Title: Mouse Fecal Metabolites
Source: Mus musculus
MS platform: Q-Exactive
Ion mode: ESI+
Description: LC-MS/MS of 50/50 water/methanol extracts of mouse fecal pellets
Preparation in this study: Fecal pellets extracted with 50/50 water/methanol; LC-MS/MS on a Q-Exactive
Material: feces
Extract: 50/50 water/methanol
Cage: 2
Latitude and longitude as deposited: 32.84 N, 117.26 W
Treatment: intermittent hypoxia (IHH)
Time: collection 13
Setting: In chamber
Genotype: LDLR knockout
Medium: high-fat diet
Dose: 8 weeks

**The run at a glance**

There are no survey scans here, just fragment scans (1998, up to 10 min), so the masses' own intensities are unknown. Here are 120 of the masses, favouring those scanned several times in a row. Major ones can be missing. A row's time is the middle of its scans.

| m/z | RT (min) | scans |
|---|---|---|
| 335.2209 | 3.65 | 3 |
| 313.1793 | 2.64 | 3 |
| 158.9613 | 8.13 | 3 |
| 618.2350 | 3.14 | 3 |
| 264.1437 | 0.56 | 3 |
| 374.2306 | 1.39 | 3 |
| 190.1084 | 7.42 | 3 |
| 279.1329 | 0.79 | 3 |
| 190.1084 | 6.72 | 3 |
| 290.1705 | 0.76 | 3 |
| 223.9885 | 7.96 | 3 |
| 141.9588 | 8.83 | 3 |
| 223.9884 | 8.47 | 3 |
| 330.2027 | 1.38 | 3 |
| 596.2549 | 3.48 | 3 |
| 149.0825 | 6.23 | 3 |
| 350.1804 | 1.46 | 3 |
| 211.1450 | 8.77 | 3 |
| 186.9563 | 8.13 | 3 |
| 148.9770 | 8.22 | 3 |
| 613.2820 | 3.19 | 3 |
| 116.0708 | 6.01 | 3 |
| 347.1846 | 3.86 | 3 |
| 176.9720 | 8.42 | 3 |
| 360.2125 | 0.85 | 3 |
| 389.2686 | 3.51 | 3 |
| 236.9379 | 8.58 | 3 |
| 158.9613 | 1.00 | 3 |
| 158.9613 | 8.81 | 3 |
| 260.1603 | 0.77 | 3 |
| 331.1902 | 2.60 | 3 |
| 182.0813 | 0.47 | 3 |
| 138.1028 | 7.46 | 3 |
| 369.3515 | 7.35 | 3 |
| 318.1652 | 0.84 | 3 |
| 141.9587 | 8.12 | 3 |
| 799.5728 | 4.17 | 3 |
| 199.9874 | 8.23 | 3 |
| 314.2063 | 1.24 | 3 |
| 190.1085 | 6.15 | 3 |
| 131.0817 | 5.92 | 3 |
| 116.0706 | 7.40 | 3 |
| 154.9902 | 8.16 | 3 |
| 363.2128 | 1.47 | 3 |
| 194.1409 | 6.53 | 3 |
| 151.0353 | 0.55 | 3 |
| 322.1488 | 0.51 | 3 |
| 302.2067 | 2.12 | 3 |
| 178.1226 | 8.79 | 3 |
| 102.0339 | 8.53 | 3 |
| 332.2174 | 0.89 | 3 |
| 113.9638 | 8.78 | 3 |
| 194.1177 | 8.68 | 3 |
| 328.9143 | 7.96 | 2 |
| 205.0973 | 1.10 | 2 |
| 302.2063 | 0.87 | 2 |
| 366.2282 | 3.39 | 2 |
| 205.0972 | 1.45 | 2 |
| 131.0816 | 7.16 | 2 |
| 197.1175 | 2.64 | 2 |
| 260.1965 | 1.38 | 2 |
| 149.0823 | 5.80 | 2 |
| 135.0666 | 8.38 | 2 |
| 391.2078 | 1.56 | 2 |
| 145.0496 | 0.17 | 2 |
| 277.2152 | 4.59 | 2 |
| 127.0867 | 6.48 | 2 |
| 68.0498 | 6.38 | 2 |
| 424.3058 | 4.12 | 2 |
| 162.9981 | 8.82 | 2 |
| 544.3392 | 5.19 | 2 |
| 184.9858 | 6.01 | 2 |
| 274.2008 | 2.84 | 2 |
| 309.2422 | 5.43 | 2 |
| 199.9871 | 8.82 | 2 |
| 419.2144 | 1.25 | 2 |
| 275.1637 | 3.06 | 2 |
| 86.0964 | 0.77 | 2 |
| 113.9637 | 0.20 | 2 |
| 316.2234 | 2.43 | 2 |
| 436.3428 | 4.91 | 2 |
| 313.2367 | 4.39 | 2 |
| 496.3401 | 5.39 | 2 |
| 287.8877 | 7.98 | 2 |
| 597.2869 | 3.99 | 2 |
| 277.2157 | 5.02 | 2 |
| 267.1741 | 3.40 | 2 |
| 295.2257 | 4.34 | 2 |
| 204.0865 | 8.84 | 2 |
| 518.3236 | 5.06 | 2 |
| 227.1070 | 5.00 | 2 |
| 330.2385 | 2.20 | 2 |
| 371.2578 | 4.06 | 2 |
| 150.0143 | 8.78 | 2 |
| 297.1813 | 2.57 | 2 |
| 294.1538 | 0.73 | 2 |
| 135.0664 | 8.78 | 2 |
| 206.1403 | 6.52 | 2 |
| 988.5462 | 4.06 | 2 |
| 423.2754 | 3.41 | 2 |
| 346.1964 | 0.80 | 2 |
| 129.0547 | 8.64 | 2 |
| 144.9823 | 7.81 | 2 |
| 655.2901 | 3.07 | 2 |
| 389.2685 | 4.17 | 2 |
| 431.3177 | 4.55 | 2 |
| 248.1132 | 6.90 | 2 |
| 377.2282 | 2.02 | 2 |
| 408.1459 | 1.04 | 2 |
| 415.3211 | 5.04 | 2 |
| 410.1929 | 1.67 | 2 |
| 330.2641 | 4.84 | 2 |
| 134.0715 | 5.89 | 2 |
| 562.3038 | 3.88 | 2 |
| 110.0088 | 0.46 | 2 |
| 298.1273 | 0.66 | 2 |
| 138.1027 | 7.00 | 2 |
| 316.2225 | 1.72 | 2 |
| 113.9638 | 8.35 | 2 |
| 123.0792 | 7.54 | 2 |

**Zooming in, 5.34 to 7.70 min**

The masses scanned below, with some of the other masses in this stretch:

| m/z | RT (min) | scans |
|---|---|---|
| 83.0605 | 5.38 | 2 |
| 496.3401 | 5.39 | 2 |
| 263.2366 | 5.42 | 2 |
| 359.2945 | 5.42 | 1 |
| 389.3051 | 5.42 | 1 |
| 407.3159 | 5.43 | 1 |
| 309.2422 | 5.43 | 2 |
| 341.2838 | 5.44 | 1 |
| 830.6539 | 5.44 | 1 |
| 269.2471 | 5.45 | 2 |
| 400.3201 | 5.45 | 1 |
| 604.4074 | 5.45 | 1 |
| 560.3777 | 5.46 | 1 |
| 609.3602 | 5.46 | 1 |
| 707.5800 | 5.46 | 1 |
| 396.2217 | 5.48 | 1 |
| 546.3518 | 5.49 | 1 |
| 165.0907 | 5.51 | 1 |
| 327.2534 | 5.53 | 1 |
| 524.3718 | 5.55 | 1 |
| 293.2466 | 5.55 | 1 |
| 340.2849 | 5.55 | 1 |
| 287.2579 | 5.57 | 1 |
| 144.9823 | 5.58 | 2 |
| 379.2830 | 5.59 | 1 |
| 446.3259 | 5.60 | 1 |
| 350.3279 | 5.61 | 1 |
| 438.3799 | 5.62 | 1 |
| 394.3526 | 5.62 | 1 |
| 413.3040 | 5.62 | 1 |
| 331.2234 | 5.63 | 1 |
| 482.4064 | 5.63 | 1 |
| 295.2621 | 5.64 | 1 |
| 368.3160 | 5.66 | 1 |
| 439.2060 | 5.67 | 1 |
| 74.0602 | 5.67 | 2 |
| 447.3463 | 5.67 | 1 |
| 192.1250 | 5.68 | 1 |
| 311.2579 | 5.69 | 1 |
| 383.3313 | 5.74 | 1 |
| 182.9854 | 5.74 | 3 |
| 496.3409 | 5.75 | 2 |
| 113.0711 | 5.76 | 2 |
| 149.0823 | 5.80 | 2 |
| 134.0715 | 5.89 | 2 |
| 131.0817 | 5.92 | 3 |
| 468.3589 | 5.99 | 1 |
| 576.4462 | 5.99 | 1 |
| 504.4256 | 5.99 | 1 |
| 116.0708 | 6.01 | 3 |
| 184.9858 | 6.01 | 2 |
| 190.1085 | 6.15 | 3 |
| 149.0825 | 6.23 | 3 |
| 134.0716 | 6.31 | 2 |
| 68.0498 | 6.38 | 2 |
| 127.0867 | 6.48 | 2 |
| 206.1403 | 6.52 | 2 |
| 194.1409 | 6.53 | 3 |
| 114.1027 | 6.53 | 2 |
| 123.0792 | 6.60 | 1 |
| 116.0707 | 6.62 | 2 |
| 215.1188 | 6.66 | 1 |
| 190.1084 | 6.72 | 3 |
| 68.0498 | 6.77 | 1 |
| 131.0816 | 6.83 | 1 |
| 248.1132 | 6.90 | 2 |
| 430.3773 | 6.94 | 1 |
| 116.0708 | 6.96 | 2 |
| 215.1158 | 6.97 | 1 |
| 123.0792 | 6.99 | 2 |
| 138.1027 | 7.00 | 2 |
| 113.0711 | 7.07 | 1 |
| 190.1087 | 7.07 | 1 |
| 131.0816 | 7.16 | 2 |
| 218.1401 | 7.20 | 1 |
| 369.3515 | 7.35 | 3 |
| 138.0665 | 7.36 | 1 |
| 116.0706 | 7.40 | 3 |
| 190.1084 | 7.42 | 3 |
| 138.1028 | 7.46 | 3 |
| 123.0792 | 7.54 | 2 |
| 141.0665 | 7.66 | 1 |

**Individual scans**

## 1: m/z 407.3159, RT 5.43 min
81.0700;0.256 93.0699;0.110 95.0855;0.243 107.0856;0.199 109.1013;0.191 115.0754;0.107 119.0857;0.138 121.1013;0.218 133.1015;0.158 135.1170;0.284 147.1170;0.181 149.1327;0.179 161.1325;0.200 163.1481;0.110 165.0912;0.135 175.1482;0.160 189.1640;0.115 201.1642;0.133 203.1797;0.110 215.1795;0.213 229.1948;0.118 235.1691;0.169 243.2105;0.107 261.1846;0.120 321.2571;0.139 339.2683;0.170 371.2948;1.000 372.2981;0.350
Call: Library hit: Methyl Deoxycholate; C25H42O4; [M+H]+; COC(=O)CCC(C)C1CCC2C3CCC4CC(O)CCC4(C)C3CC(O)C12C. Regioisomers cannot be ruled out by MS2.
Peak assignments: m/z 371.2948 C25H39O2+ (loss of 2 H2O) | m/z 339.2683 C24H35O+ | m/z 321.2571 C24H33+ | m/z 261.1846 C17H25O2+ | m/z 243.2105 C18H27+ | m/z 235.1691 C15H23O2+ | m/z 229.1948 C17H25+ | m/z 215.1795 C16H23+ | m/z 203.1797 C15H23+ | m/z 201.1642 C15H21+ | m/z 189.1640 C14H21+ | m/z 175.1482 C13H19+ | m/z 163.1481 C12H19+ | m/z 161.1325 C12H17+ | m/z 149.1327 C11H17+ | m/z 147.1170 C11H15+ | m/z 135.1170 C10H15+ | m/z 133.1015 C10H13+ | m/z 121.1013 C9H13+ | m/z 119.0857 C9H11+ | m/z 115.0754 C6H11O2+ (piece *C(C)CCC(=O)OC) | m/z 109.1013 C8H13+ | m/z 107.0856 C8H11+ | m/z 95.0855 C7H11+ | m/z 93.0699 C7H9+ | m/z 81.0700 C6H9+

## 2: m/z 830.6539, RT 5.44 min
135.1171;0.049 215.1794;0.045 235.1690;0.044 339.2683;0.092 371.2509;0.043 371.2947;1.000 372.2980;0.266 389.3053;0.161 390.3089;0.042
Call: Comes out with scan 1, and the two masses fit one molecule, C25H42O4, as [M+H]+ there and [2M+NH4]+ here. The ion is then C50H88NO8+.
Peak assignments: m/z 389.3053 C25H41O3+ | m/z 371.2947 C25H39O2+ | m/z 339.2683 C24H35O+ | m/z 235.1690 C15H23O2+ | m/z 215.1794 C16H23+ | m/z 135.1171 C10H15+

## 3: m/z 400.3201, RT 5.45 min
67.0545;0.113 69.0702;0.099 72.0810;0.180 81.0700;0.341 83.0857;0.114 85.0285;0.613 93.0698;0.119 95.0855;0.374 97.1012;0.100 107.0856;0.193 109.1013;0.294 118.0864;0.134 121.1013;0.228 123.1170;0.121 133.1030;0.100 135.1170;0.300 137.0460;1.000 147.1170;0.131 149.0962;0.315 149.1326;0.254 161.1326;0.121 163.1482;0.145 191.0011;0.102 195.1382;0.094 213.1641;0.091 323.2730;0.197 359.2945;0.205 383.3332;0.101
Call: Best ion formula, uncertain: C26H42NO2+. (p = 0.58).
Peak assignments: m/z 359.2945 C24H39O2+ (loss of C2H3N) | m/z 323.2730 C24H35+ (loss of C2H7NO2) | m/z 213.1641 C16H21+ | m/z 195.1382 C12H19O2+ | m/z 163.1482 C12H19+ | m/z 161.1326 C12H17+ | m/z 149.1326 C11H17+ | m/z 149.0962 C10H13O+ | m/z 147.1170 C11H15+ | m/z 135.1170 C10H15+ | m/z 123.1170 C9H15+ | m/z 121.1013 C9H13+ | m/z 118.0864 C5H12NO2+ | m/z 109.1013 C8H13+ | m/z 107.0856 C8H11+ | m/z 97.1012 C7H13+ | m/z 95.0855 C7H11+ | m/z 93.0698 C7H9+ | m/z 85.0285 C4H5O2+ | m/z 83.0857 C6H11+ | m/z 81.0700 C6H9+ | m/z 72.0810 C4H10N+ | m/z 69.0702 C5H9+ | m/z 67.0545 C5H7+

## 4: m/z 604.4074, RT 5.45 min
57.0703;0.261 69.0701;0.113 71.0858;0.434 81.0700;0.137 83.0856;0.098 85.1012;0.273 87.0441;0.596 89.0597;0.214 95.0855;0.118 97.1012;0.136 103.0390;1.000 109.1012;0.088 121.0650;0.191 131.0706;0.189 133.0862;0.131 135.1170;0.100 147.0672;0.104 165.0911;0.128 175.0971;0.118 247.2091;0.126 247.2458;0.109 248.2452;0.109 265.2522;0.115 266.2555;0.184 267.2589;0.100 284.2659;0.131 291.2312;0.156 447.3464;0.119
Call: Tentatively CCCCCCCCCc1ccc(OCCOCCOCCOCCOCCOCCOCCOCC(=O)O)cc1 (C31H54O10, [M+NH4]+). (p = 0.70).
Possible structures for C31H54O10 [M+NH4]+ (probability): CCCCCCCCCc1ccc(OCCOCCOCCOCCOCCOCCOCCOCC(=O)O)cc1: 70% | CCC(C)CCC(CC)c1ccc(OCCOCCOCCOCCOCCOCCOCCOCC(=O)O)cc1: 5% | not listed: 25%
Peak assignments: m/z 447.3464 C28H47O4+ | m/z 291.2312 C19H31O2+ | m/z 265.2522 C18H33O+ | m/z 175.0971 C8H15O4+ | m/z 165.0911 C10H13O2+ | m/z 135.1170 C10H15+ | m/z 133.0862 C6H13O3+ | m/z 131.0706 C6H11O3+ | m/z 121.0650 C8H9O+ | m/z 109.1012 C8H13+ | m/z 103.0390 C4H7O3+ | m/z 97.1012 C7H13+ | m/z 95.0855 C7H11+ | m/z 89.0597 C4H9O2+ | m/z 87.0441 C4H7O2+ | m/z 85.1012 C6H13+ | m/z 83.0856 C6H11+ | m/z 81.0700 C6H9+ | m/z 71.0858 C5H11+ | m/z 69.0701 C5H9+ | m/z 57.0703 C4H9+

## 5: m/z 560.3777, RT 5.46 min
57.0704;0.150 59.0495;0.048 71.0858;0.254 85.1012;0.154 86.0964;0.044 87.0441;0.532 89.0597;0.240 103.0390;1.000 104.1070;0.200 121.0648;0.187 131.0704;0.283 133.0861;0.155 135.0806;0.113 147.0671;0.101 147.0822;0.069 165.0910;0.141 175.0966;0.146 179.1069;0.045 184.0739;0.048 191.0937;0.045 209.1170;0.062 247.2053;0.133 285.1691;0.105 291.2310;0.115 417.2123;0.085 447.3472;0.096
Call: [M+NH4]+ of C29H50O9; a weak lead is CCCCCCCCCc1ccc(OCCOCCOCCOCCOCCOCCOCC(=O)O)cc1 or something close to it. (p = 0.52).
Possible structures for C29H50O9 [M+NH4]+ (probability): CCCCCCCCCc1ccc(OCCOCCOCCOCCOCCOCCOCC(=O)O)cc1: 36% | CCC(C)CCC(CC)c1ccc(OCCOCCOCCOCCOCCOCCOCC(=O)O)cc1: 8% | not listed: 56%
Peak assignments: m/z 447.3472 C28H47O4+ | m/z 417.2123 C20H33O9+ | m/z 291.2310 C19H31O2+ | m/z 285.1691 C15H25O5+ | m/z 247.2053 C17H27O+ | m/z 209.1170 C12H17O3+ | m/z 179.1069 C11H15O2+ | m/z 175.0966 C8H15O4+ | m/z 165.0910 C10H13O2+ | m/z 135.0806 C9H11O+ | m/z 133.0861 C6H13O3+ | m/z 131.0704 C6H11O3+ | m/z 121.0648 C8H9O+ | m/z 103.0390 C4H7O3+ | m/z 89.0597 C4H9O2+ | m/z 87.0441 C4H7O2+ | m/z 85.1012 C6H13+ | m/z 71.0858 C5H11+ | m/z 59.0495 C3H7O+ | m/z 57.0704 C4H9+

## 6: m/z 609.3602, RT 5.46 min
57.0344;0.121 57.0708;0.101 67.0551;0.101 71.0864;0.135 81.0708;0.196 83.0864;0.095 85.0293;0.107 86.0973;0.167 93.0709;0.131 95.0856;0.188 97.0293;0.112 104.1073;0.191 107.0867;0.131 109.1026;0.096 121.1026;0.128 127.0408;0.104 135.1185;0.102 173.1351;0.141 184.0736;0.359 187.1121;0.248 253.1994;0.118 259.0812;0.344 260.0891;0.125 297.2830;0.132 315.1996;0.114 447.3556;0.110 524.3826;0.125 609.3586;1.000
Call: Comes out with scan 4, and together they fit one molecule, C31H54O10, as [M+NH4]+ there and [M+Na]+ here. Going by this scan only: By mass alone: 107.0867 C8H11+, 104.1073 C5H14NO+, 97.0293 C5H5O2+, 95.0856 C7H11+, 93.0709 C7H9+, 86.0973 C5H12N+, 85.0293 C4H5O2+, 83.0864 C6H11+, 81.0708 C6H9+, 71.0864 C5H11+, 67.0551 C5H7+, 57.0708 C4H9+, 57.0344 C3H5O+.

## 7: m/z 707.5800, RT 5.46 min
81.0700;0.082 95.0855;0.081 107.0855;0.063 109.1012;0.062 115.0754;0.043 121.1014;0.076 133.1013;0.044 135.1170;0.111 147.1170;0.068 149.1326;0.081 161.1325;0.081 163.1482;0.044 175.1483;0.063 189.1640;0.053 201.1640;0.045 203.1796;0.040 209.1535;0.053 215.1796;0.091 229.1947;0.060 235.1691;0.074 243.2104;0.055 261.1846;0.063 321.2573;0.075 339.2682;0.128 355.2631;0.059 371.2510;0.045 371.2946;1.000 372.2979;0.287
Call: Formula candidates: C43H79O7+, score 0.59; C38H79N2O9+, score 0.09. If right, neutral C43H78O7, [M+H]+. Under C43H79O7+: fragments: 371.2946 C25H39O2+, 355.2631 C24H35O2+, 339.2682 C24H35O+, 321.2573 C24H33+, 261.1846 C17H25O2+, 243.2104 C18H27+, 235.1691 C15H23O2+, 229.1947 C17H25+, 215.1796 C16H23+, 209.1535 C13H21O2+, 203.1796 C15H23+, 201.1640 C15H21+, 189.1640 C14H21+, 175.1483 C13H19+, 163.1482 C12H19+, 161.1325 C12H17+, 149.1326 C11H17+, 147.1170 C11H15+, 135.1170 C10H15+, 133.1013 C10H13+, 121.1014 C9H13+, 115.0754 C6H11O2+, 109.1012 C8H13+, 107.0855 C8H11+, 95.0855 C7H11+, 81.0700 C6H9+.

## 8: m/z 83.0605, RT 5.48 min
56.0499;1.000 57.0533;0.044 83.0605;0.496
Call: Likely formula C4H6N2 ([M+H]+, ion C4H7N2+). (p = 0.83).
Possible structures for C4H6N2 [M+H]+ (probability): Fomepizole, Cc1cn[nH]c1: 15% | 4-methylimidazole, Cc1cnc[nH]1: 8% | 1-Methylimidazole, Cn1ccnc1: 8% | 2-Methylimidazole, Cc1ncc[nH]1: 4% | not listed: 65%
Peak assignments: m/z 83.0605 C4H7N2+ (precursor) | m/z 56.0499 C3H6N+ (loss of HCN)

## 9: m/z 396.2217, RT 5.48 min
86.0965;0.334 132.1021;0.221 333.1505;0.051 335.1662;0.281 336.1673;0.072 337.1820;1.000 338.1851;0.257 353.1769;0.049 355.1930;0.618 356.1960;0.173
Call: By mass alone: 86.0965 C5H12N+. Formula candidates: C21H34NO4S+, score 0.27.

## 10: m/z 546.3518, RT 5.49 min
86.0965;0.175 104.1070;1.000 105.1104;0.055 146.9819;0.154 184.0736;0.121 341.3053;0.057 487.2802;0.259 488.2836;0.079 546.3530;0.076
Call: Likely formula C26H54NO7P ([M+Na]+, ion C26H54NNaO7P+). (p = 0.98). Likely class: Glycerophospholipids.
Peak assignments: m/z 546.3530 C26H54NNaO7P+ (precursor) | m/z 487.2802 C23H45NaO7P+ (loss of C3H9N) | m/z 341.3053 C21H41O3+ | m/z 146.9819 C2H5NaO4P+ | m/z 104.1070 C5H14NO+ | m/z 86.0965 C5H12N+

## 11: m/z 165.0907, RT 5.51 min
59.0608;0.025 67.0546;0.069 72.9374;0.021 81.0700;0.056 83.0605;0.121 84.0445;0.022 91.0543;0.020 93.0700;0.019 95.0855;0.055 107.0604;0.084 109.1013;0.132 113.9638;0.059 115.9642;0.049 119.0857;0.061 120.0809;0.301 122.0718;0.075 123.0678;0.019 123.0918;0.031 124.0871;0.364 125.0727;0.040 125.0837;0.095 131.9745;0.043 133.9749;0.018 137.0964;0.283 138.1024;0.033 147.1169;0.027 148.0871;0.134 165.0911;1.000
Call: Mass differences fit CO to 137.0964, CH2O2 to 119.0857. By mass alone: 123.0918 C7H11N2+, 120.0809 C8H10N+, 119.0857 C9H11+, 109.1013 C8H13+, 107.0604 C6H7N2+, 95.0855 C7H11+, 93.0700 C7H9+, 91.0543 C7H7+, 81.0700 C6H9+, 67.0546 C5H7+, 59.0608 C2H7N2+.

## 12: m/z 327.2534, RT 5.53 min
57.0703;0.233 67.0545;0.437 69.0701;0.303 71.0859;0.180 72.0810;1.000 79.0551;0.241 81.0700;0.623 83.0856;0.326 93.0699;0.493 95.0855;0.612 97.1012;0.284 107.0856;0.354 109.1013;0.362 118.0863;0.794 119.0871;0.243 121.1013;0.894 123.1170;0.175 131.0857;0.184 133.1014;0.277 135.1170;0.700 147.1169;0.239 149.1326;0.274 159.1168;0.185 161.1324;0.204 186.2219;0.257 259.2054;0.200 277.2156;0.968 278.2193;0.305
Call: Ion formula C19H35O4+; adduct and structure open. (p = 1.00).
Peak assignments: m/z 277.2156 C18H29O2+ | m/z 259.2054 C18H27O+ | m/z 161.1324 C12H17+ | m/z 159.1168 C12H15+ | m/z 149.1326 C11H17+ | m/z 147.1169 C11H15+ | m/z 135.1170 C10H15+ | m/z 133.1014 C10H13+ | m/z 131.0857 C10H11+ | m/z 123.1170 C9H15+ | m/z 121.1013 C9H13+ | m/z 109.1013 C8H13+ | m/z 107.0856 C8H11+ | m/z 97.1012 C7H13+ | m/z 95.0855 C7H11+ | m/z 93.0699 C7H9+ | m/z 83.0856 C6H11+ | m/z 81.0700 C6H9+ | m/z 79.0551 C6H7+ | m/z 71.0859 C5H11+ | m/z 69.0701 C5H9+ | m/z 67.0545 C5H7+ | m/z 57.0703 C4H9+

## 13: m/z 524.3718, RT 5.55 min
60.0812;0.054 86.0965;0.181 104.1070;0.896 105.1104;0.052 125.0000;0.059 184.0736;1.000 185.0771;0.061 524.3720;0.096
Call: Comes out with scan 10, and the two masses fit one molecule, C26H54NO7P, as [M+Na]+ there and [M+H]+ here. [M+H]+ of LPC 18:0, C26H54NO7P (rule-based lipid annotation).
Peak assignments: m/z 524.3720 C26H55NO7P+ (precursor) | m/z 184.0736 C5H15NO4P+ | m/z 125.0000 C2H6O4P+ | m/z 104.1070 C5H14NO+ | m/z 86.0965 C5H12N+ | m/z 60.0812 C3H10N+

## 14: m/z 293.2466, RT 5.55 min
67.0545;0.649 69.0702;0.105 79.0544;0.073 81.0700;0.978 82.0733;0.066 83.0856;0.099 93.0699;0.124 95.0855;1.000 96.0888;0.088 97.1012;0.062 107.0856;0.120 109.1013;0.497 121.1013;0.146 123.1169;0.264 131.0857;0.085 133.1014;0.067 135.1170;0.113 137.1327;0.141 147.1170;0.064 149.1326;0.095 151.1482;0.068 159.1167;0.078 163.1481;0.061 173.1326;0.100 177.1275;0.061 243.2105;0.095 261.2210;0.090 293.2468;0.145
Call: A weak lead: FA 18:3 methyl ester, C19H32O2, [M+H]+. (p = 0.59).
Peak assignments: m/z 293.2468 C19H33O2+ (precursor) | m/z 261.2210 C18H29O+ (loss of CH4O) | m/z 243.2105 C18H27+ | m/z 177.1275 C12H17O+ | m/z 163.1481 C12H19+ | m/z 159.1167 C12H15+ | m/z 151.1482 C11H19+ | m/z 149.1326 C11H17+ | m/z 147.1170 C11H15+ | m/z 137.1327 C10H17+ | m/z 135.1170 C10H15+ | m/z 133.1014 C10H13+ | m/z 131.0857 C10H11+ | m/z 123.1169 C9H15+ | m/z 121.1013 C9H13+ | m/z 109.1013 C8H13+ | m/z 107.0856 C8H11+ | m/z 97.1012 C7H13+ | m/z 95.0855 C7H11+ | m/z 93.0699 C7H9+ | m/z 83.0856 C6H11+ | m/z 81.0700 C6H9+ | m/z 79.0544 C6H7+ | m/z 69.0702 C5H9+ | m/z 67.0545 C5H7+

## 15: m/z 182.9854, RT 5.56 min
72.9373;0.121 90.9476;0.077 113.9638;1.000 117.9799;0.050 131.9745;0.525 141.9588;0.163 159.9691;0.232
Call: Likely inorganic or metal-containing ion. (p = 0.80)

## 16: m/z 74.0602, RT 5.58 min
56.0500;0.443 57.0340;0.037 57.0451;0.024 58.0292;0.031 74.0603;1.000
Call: Likely formula C3H7NO ([M+H]+, ion C3H8NO+). (p = 0.96).
Possible structures for C3H7NO [M+H]+ (probability): Aminoacetone, CC(=O)CN: 42% | Acetone oxime, CC(C)=NO: 6% | N-Methylacetamide, CNC(C)=O: 3% | 3-Aminopropanal, NCCC=O: 3% | not listed: 46%
Peak assignments: m/z 74.0603 C3H8NO+ (precursor) | m/z 58.0292 C2H4NO+ (loss of CH4) | m/z 57.0340 C3H5O+ (loss of NH3) | m/z 56.0500 C3H6N+ (loss of H2O)

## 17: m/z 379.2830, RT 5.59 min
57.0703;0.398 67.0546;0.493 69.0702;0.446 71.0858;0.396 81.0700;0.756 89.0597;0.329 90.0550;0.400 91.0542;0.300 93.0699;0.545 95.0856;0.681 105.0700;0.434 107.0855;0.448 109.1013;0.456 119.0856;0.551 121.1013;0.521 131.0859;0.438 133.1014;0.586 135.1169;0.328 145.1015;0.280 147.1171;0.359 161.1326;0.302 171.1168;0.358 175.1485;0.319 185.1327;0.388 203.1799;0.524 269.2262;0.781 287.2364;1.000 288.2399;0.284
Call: By mass alone: 171.1168 C13H15+, 161.1326 C12H17+, 147.1171 C11H15+, 145.1015 C11H13+, 135.1169 C10H15+, 133.1014 C10H13+, 131.0859 C10H11+, 121.1013 C9H13+, 119.0856 C9H11+, 109.1013 C8H13+, 107.0855 C8H11+, 105.0700 C8H9+, 95.0856 C7H11+, 93.0699 C7H9+, 91.0542 C7H7+, 90.0550 C3H8NO2+, 89.0597 C4H9O2+, 81.0700 C6H9+, 71.0858 C5H11+, 69.0702 C5H9+, 67.0546 C5H7+, 57.0703 C4H9+.

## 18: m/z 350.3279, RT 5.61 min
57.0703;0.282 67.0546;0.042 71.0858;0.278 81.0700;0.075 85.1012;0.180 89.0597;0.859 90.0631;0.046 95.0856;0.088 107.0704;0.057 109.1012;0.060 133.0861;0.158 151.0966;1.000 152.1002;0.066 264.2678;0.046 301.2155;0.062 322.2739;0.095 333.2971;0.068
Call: [M+NH4]+ of C19H40O4; a weak lead is 2-[2-(2-tridecoxyethoxy)ethoxy]ethanol, CCCCCCCCCCCCCOCCOCCOCCO or something close to it. (p = 0.56).
Peak assignments: m/z 264.2678 C18H34N+ | m/z 151.0966 C6H15O4+ | m/z 109.1012 C8H13+ | m/z 107.0704 C4H11O3+ | m/z 95.0856 C7H11+ | m/z 85.1012 C6H13+ | m/z 81.0700 C6H9+ | m/z 71.0858 C5H11+ | m/z 67.0546 C5H7+ | m/z 57.0703 C4H9+

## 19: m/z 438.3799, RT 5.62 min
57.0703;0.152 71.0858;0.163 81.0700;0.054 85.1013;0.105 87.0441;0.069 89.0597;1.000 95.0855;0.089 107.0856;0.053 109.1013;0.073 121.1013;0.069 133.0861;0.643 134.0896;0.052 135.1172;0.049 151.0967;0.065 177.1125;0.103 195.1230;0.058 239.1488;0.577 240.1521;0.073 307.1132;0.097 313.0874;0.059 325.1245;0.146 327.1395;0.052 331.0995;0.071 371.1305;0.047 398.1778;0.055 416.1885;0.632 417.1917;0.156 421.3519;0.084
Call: Likely formula C23H48O6 ([M+NH4]+, ion C23H52NO6+). (p = 0.91). Likely class: Organooxygen compounds. A better scan would help confirm this.
Peak assignments: m/z 421.3519 C23H49O6+ (loss of NH3) | m/z 239.1488 C10H23O6+ | m/z 195.1230 C8H19O5+ | m/z 151.0967 C6H15O4+ | m/z 135.1172 C10H15+ | m/z 121.1013 C9H13+ | m/z 109.1013 C8H13+ | m/z 107.0856 C8H11+ | m/z 95.0855 C7H11+ | m/z 87.0441 C4H7O2+ | m/z 85.1013 C6H13+ | m/z 81.0700 C6H9+ | m/z 71.0858 C5H11+ | m/z 57.0703 C4H9+

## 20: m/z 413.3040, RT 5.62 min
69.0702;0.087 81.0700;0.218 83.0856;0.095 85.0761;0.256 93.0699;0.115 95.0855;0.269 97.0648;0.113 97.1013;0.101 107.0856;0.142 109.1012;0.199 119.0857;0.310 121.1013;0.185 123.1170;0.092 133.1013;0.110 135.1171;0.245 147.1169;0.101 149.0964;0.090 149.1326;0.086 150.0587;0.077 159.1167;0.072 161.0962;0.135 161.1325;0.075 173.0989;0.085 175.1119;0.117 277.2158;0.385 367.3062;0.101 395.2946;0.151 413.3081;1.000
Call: Mass differences fit H2O to 395.2946. By mass alone: 161.1325 C12H17+, 159.1167 C12H15+, 149.1326 C11H17+, 147.1169 C11H15+, 135.1171 C10H15+, 133.1013 C10H13+, 123.1170 C9H15+, 121.1013 C9H13+, 119.0857 C9H11+, 109.1012 C8H13+, 107.0856 C8H11+, 97.1013 C7H13+, 95.0855 C7H11+, 93.0699 C7H9+, 85.0761 C4H9N2+, 83.0856 C6H11+, 81.0700 C6H9+, 69.0702 C5H9+.

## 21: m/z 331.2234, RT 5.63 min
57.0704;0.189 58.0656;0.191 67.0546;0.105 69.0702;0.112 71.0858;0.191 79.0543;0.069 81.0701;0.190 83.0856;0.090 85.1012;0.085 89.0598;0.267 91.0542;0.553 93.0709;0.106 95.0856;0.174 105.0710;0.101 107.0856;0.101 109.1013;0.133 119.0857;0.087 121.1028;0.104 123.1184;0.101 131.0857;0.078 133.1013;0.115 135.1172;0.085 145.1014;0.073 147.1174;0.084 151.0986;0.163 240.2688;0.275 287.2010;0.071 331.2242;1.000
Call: Best ion formula, uncertain: C19H32NaO3+. (p = 0.70).
Possible structures for C19H32O3 [M+Na]+ (probability): C=C1CCC2C(C)(C(=O)O)CCCC2(C)C1CCC(C)CO: 17% | not listed: 83%
Peak assignments: m/z 331.2242 C19H32NaO3+ (precursor) | m/z 147.1174 C11H15+ | m/z 145.1014 C11H13+ | m/z 135.1172 C10H15+ | m/z 133.1013 C10H13+ | m/z 131.0857 C10H11+ | m/z 119.0857 C9H11+ | m/z 109.1013 C8H13+ | m/z 107.0856 C8H11+ | m/z 105.0710 C8H9+ | m/z 95.0856 C7H11+ | m/z 93.0709 C7H9+ | m/z 91.0542 C7H7+ | m/z 85.1012 C6H13+ | m/z 83.0856 C6H11+ | m/z 81.0701 C6H9+ | m/z 79.0543 C6H7+ | m/z 71.0858 C5H11+ | m/z 69.0702 C5H9+ | m/z 67.0546 C5H7+ | m/z 57.0704 C4H9+

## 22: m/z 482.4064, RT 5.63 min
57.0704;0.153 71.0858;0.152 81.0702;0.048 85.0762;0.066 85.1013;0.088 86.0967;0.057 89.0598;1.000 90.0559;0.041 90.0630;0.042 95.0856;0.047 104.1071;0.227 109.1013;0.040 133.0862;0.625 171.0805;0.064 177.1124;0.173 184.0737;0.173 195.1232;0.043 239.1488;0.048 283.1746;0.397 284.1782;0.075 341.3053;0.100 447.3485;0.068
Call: Best ion formula, uncertain: C25H56NO7+. (p = 0.85).
Peak assignments: m/z 283.1746 C12H27O7+ | m/z 239.1488 C10H23O6+ | m/z 195.1232 C8H19O5+ | m/z 109.1013 C8H13+ | m/z 95.0856 C7H11+ | m/z 85.1013 C6H13+ | m/z 81.0702 C6H9+ | m/z 71.0858 C5H11+ | m/z 57.0704 C4H9+

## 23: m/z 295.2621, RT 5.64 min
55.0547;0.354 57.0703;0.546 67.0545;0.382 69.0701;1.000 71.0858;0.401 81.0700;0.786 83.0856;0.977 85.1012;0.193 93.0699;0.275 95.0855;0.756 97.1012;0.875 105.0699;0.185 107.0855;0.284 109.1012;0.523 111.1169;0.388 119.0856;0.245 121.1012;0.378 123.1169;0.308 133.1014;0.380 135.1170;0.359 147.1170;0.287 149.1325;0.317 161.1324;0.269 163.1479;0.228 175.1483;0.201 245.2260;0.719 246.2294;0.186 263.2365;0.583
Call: A weak lead: FA 18:1;O methyl ester, C19H36O3, [M+H-H2O]+. (p = 0.66).
Peak assignments: m/z 263.2365 C18H31O+ (loss of CH4O) | m/z 245.2260 C18H29+ | m/z 163.1479 C12H19+ | m/z 161.1324 C12H17+ | m/z 149.1325 C11H17+ | m/z 147.1170 C11H15+ | m/z 135.1170 C10H15+ | m/z 133.1014 C10H13+ | m/z 123.1169 C9H15+ | m/z 121.1012 C9H13+ | m/z 119.0856 C9H11+ | m/z 111.1169 C8H15+ | m/z 109.1012 C8H13+ | m/z 107.0855 C8H11+ | m/z 105.0699 C8H9+ | m/z 97.1012 C7H13+ | m/z 95.0855 C7H11+ | m/z 93.0699 C7H9+ | m/z 85.1012 C6H13+ | m/z 83.0856 C6H11+ | m/z 81.0700 C6H9+ | m/z 71.0858 C5H11+ | m/z 69.0701 C5H9+ | m/z 67.0545 C5H7+ | m/z 57.0703 C4H9+ | m/z 55.0547 C4H7+

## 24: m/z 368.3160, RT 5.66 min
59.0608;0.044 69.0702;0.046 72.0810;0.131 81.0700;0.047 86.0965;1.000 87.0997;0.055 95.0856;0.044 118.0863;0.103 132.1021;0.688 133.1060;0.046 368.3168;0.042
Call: A weak lead: FA 16:1 amide of leucine, C22H41NO3, [M+H]+. (p = 0.66).
Peak assignments: m/z 368.3168 C22H42NO3+ (precursor) | m/z 132.1021 C6H14NO2+ | m/z 118.0863 C5H12NO2+ | m/z 95.0856 C7H11+ | m/z 86.0965 C5H12N+ | m/z 81.0700 C6H9+ | m/z 72.0810 C4H10N+ | m/z 69.0702 C5H9+

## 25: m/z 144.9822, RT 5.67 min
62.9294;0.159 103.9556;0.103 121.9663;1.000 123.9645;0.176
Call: Likely inorganic or metal-containing ion. (p = 0.80)

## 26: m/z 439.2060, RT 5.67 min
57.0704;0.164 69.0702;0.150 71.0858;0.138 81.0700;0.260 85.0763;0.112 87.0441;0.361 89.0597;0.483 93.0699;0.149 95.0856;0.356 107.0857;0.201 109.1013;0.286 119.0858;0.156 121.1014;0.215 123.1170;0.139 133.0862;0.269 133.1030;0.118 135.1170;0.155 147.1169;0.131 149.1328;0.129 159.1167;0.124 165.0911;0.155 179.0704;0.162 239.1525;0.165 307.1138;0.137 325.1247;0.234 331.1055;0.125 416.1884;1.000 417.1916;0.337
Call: By mass alone: 159.1167 C12H15+, 149.1328 C11H17+, 147.1169 C11H15+, 135.1170 C10H15+, 123.1170 C9H15+, 121.1014 C9H13+, 119.0858 C9H11+, 109.1013 C8H13+, 107.0857 C8H11+, 95.0856 C7H11+, 93.0699 C7H9+, 89.0597 C4H9O2+, 87.0441 C4H7O2+, 85.0763 C4H9N2+, 81.0700 C6H9+, 71.0858 C5H11+, 69.0702 C5H9+, 57.0704 C4H9+.

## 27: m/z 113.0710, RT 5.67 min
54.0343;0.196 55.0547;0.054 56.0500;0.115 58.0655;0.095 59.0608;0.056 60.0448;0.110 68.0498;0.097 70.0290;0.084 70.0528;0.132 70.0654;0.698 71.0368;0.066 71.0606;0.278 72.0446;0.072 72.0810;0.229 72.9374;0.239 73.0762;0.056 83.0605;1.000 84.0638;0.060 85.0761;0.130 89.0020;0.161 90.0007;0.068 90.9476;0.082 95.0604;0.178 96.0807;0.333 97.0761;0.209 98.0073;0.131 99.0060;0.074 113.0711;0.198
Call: Likely formula C5H8N2O ([M+H]+, ion C5H9N2O+). (p = 0.77).
Peak assignments: m/z 113.0711 C5H9N2O+ (precursor) | m/z 95.0604 C5H7N2+ (loss of H2O) | m/z 85.0761 C4H9N2+ (loss of CO) | m/z 83.0605 C4H7N2+ (loss of CH2O) | m/z 72.0446 C3H6NO+ (loss of C2H3N) | m/z 71.0606 C3H7N2+ (loss of C2H2O) | m/z 70.0654 C4H8N+ (loss of HNCO) | m/z 70.0290 C3H4NO+ (loss of C2H5N) | m/z 68.0498 C4H6N+ (loss of CH3NO) | m/z 60.0448 C2H6NO+ (loss of C3H3N) | m/z 59.0608 C2H7N2+ (loss of C3H2O) | m/z 58.0655 C3H8N+ (loss of C2HNO) | m/z 56.0500 C3H6N+ (loss of C2H3NO) | m/z 55.0547 C4H7+ (loss of CH2N2O) | m/z 54.0343 C3H4N+ (loss of C2H5NO)

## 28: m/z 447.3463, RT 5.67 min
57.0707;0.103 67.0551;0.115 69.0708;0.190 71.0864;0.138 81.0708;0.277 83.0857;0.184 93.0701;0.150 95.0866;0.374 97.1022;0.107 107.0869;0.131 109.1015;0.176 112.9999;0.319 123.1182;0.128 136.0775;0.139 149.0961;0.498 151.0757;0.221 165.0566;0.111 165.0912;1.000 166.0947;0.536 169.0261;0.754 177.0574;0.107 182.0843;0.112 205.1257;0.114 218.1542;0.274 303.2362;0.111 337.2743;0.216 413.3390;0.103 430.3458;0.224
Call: Best ion formula, uncertain: C28H47O4+. A better scan would help confirm this. (p = 0.72).
Peak assignments: m/z 430.3458 C28H46O3+• | m/z 337.2743 C21H37O3+ | m/z 165.0912 C10H13O2+ | m/z 151.0757 C9H11O2+ | m/z 149.0961 C10H13O+ | m/z 109.1015 C8H13+ | m/z 97.1022 C7H13+ | m/z 95.0866 C7H11+ | m/z 93.0701 C7H9+ | m/z 83.0857 C6H11+ | m/z 81.0708 C6H9+ | m/z 71.0864 C5H11+ | m/z 69.0708 C5H9+ | m/z 67.0551 C5H7+ | m/z 57.0707 C4H9+

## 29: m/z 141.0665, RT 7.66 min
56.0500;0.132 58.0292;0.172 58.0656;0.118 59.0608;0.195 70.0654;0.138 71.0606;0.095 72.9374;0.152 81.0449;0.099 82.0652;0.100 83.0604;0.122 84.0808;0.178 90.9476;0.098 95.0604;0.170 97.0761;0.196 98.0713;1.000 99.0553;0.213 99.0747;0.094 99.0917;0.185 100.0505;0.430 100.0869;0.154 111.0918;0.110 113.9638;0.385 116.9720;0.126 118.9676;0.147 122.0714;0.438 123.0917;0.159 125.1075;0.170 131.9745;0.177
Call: Likely formula C6H8N2O2 ([M+H]+, ion C6H9N2O2+). Much of the strong signal is not assigned to this ion.

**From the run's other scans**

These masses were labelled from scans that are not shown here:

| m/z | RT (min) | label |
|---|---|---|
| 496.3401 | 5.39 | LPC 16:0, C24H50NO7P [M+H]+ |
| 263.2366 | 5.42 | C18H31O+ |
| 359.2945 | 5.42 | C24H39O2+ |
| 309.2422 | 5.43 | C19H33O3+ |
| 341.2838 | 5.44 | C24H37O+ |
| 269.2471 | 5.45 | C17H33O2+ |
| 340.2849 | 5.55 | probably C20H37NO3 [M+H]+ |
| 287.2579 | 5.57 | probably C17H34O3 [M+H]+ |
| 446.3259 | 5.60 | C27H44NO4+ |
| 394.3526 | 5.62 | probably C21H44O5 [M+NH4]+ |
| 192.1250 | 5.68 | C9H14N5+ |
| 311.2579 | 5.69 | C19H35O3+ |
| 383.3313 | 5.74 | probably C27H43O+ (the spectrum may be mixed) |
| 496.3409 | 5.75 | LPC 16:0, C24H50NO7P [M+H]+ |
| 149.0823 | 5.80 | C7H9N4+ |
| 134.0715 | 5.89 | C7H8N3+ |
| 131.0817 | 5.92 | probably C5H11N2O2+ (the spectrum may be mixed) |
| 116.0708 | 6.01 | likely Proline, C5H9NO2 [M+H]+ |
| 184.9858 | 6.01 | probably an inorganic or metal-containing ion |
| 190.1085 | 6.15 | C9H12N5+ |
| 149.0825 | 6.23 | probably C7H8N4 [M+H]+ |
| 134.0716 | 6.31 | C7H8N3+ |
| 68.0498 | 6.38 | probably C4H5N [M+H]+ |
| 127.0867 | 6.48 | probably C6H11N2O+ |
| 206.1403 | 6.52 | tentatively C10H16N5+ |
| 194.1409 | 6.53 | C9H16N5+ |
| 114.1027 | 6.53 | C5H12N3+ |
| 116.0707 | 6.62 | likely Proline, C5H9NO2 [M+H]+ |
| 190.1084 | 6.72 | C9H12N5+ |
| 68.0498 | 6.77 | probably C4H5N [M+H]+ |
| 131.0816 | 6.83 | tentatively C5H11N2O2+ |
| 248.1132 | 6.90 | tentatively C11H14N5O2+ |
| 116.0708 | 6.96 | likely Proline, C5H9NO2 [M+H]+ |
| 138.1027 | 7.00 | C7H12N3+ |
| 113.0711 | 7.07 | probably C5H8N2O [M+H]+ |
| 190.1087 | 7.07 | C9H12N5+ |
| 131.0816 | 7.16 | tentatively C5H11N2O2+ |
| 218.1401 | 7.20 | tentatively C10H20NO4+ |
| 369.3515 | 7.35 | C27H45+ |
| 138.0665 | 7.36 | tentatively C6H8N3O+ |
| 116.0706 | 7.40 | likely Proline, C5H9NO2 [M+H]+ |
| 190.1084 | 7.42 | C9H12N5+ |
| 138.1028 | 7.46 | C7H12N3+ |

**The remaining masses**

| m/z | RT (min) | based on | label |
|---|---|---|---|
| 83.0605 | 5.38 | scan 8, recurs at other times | probably C4H6N2 [M+H]+ (perhaps background, or a peak's tail) |
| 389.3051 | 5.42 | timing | probably [M+H-H2O]+ of the molecule that gives 407.3159 (putatively Methyl Deoxycholate) |
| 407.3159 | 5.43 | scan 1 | putatively Methyl Deoxycholate, C25H42O4 [M+H]+ |
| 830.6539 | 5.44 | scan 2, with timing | probably [2M+NH4]+ of the molecule that gives 407.3159 (putatively Methyl Deoxycholate) |
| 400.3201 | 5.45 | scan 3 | tentatively C26H42NO2+ |
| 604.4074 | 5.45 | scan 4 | tentatively CCCCCCCCCc1ccc(OCCOCCOCCOCCOCCOCCOCCOCC(=O)O)cc1, C31H54O10 [M+NH4]+, usually a lab contaminant |
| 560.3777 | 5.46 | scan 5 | tentatively CCCCCCCCCc1ccc(OCCOCCOCCOCCOCCOCCOCC(=O)O)cc1 or an isomer, C29H50O9 [M+NH4]+, usually a lab contaminant |
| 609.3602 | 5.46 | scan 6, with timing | probably [M+Na]+ of the molecule that gives 604.4074 (C31H54O10), usually a lab contaminant |
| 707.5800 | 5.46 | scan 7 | unassigned |
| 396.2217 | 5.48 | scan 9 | unassigned |
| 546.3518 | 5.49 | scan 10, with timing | probably [M+Na]+ of the molecule that gives 524.3718 (LPC 18:0) |
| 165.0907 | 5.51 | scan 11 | unassigned |
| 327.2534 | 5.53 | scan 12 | C19H35O4+ |
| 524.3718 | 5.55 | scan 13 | LPC 18:0, C26H54NO7P [M+H]+ |
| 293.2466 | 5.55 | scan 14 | tentatively FA 18:3 methyl ester, C19H32O2 [M+H]+ |
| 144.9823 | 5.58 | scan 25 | probably an inorganic or metal-containing ion |
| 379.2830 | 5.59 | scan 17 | unassigned |
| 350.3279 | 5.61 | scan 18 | tentatively 2-[2-(2-tridecoxyethoxy)ethoxy]ethanol or an isomer, C19H40O4 [M+NH4]+, usually a lab contaminant |
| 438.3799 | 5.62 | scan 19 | probably C23H48O6 [M+NH4]+ |
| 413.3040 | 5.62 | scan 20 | unassigned |
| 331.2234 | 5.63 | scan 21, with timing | tentatively C19H32NaO3+, though it may just be [M+2Na-H]+ of the molecule that gives 287.2579 (C17H34O3) |
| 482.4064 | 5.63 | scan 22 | tentatively C25H56NO7+ |
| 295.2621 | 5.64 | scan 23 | tentatively FA 18:1;O methyl ester, C19H36O3 [M+H-H2O]+ |
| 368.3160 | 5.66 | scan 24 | tentatively FA 16:1 amide of leucine, C22H41NO3 [M+H]+ |
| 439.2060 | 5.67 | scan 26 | unassigned |
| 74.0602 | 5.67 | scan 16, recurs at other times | probably C3H7NO [M+H]+ (perhaps background, or a peak's tail) |
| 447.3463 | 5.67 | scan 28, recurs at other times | tentatively C28H47O4+ (perhaps background, or a peak's tail) |
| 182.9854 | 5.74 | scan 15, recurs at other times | probably an inorganic or metal-containing ion (perhaps background, or a peak's tail) |
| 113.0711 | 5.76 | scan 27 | probably C5H8N2O [M+H]+ |
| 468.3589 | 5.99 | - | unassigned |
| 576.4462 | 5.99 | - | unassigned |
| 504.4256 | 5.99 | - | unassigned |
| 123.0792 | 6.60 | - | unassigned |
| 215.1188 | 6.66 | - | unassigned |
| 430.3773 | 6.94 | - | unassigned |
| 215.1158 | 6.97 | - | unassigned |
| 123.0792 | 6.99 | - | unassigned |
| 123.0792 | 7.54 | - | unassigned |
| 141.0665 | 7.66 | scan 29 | probably C6H8N2O2 [M+H]+ (the spectrum may be mixed) |

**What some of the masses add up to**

- At 5.43 min, 3 masses probably come from one molecule, putatively Methyl Deoxycholate (C25H42O4): 407.3159 [M+H]+, 389.3051 [M+H-H2O]+ and 830.6539 [2M+NH4]+.
- At 5.45 min, 2 masses probably come from one molecule, tentatively CCCCCCCCCc1ccc(OCCOCCOCCOCCOCCOCCOCCOCC(=O)O)cc1 (C31H54O10), usually a lab contaminant: 604.4074 [M+NH4]+ and 609.3602 [M+Na]+.
- At 5.55 min, 2 masses probably come from one molecule, LPC 18:0 (C26H54NO7P): 524.3718 [M+H]+ and 546.3518 [M+Na]+.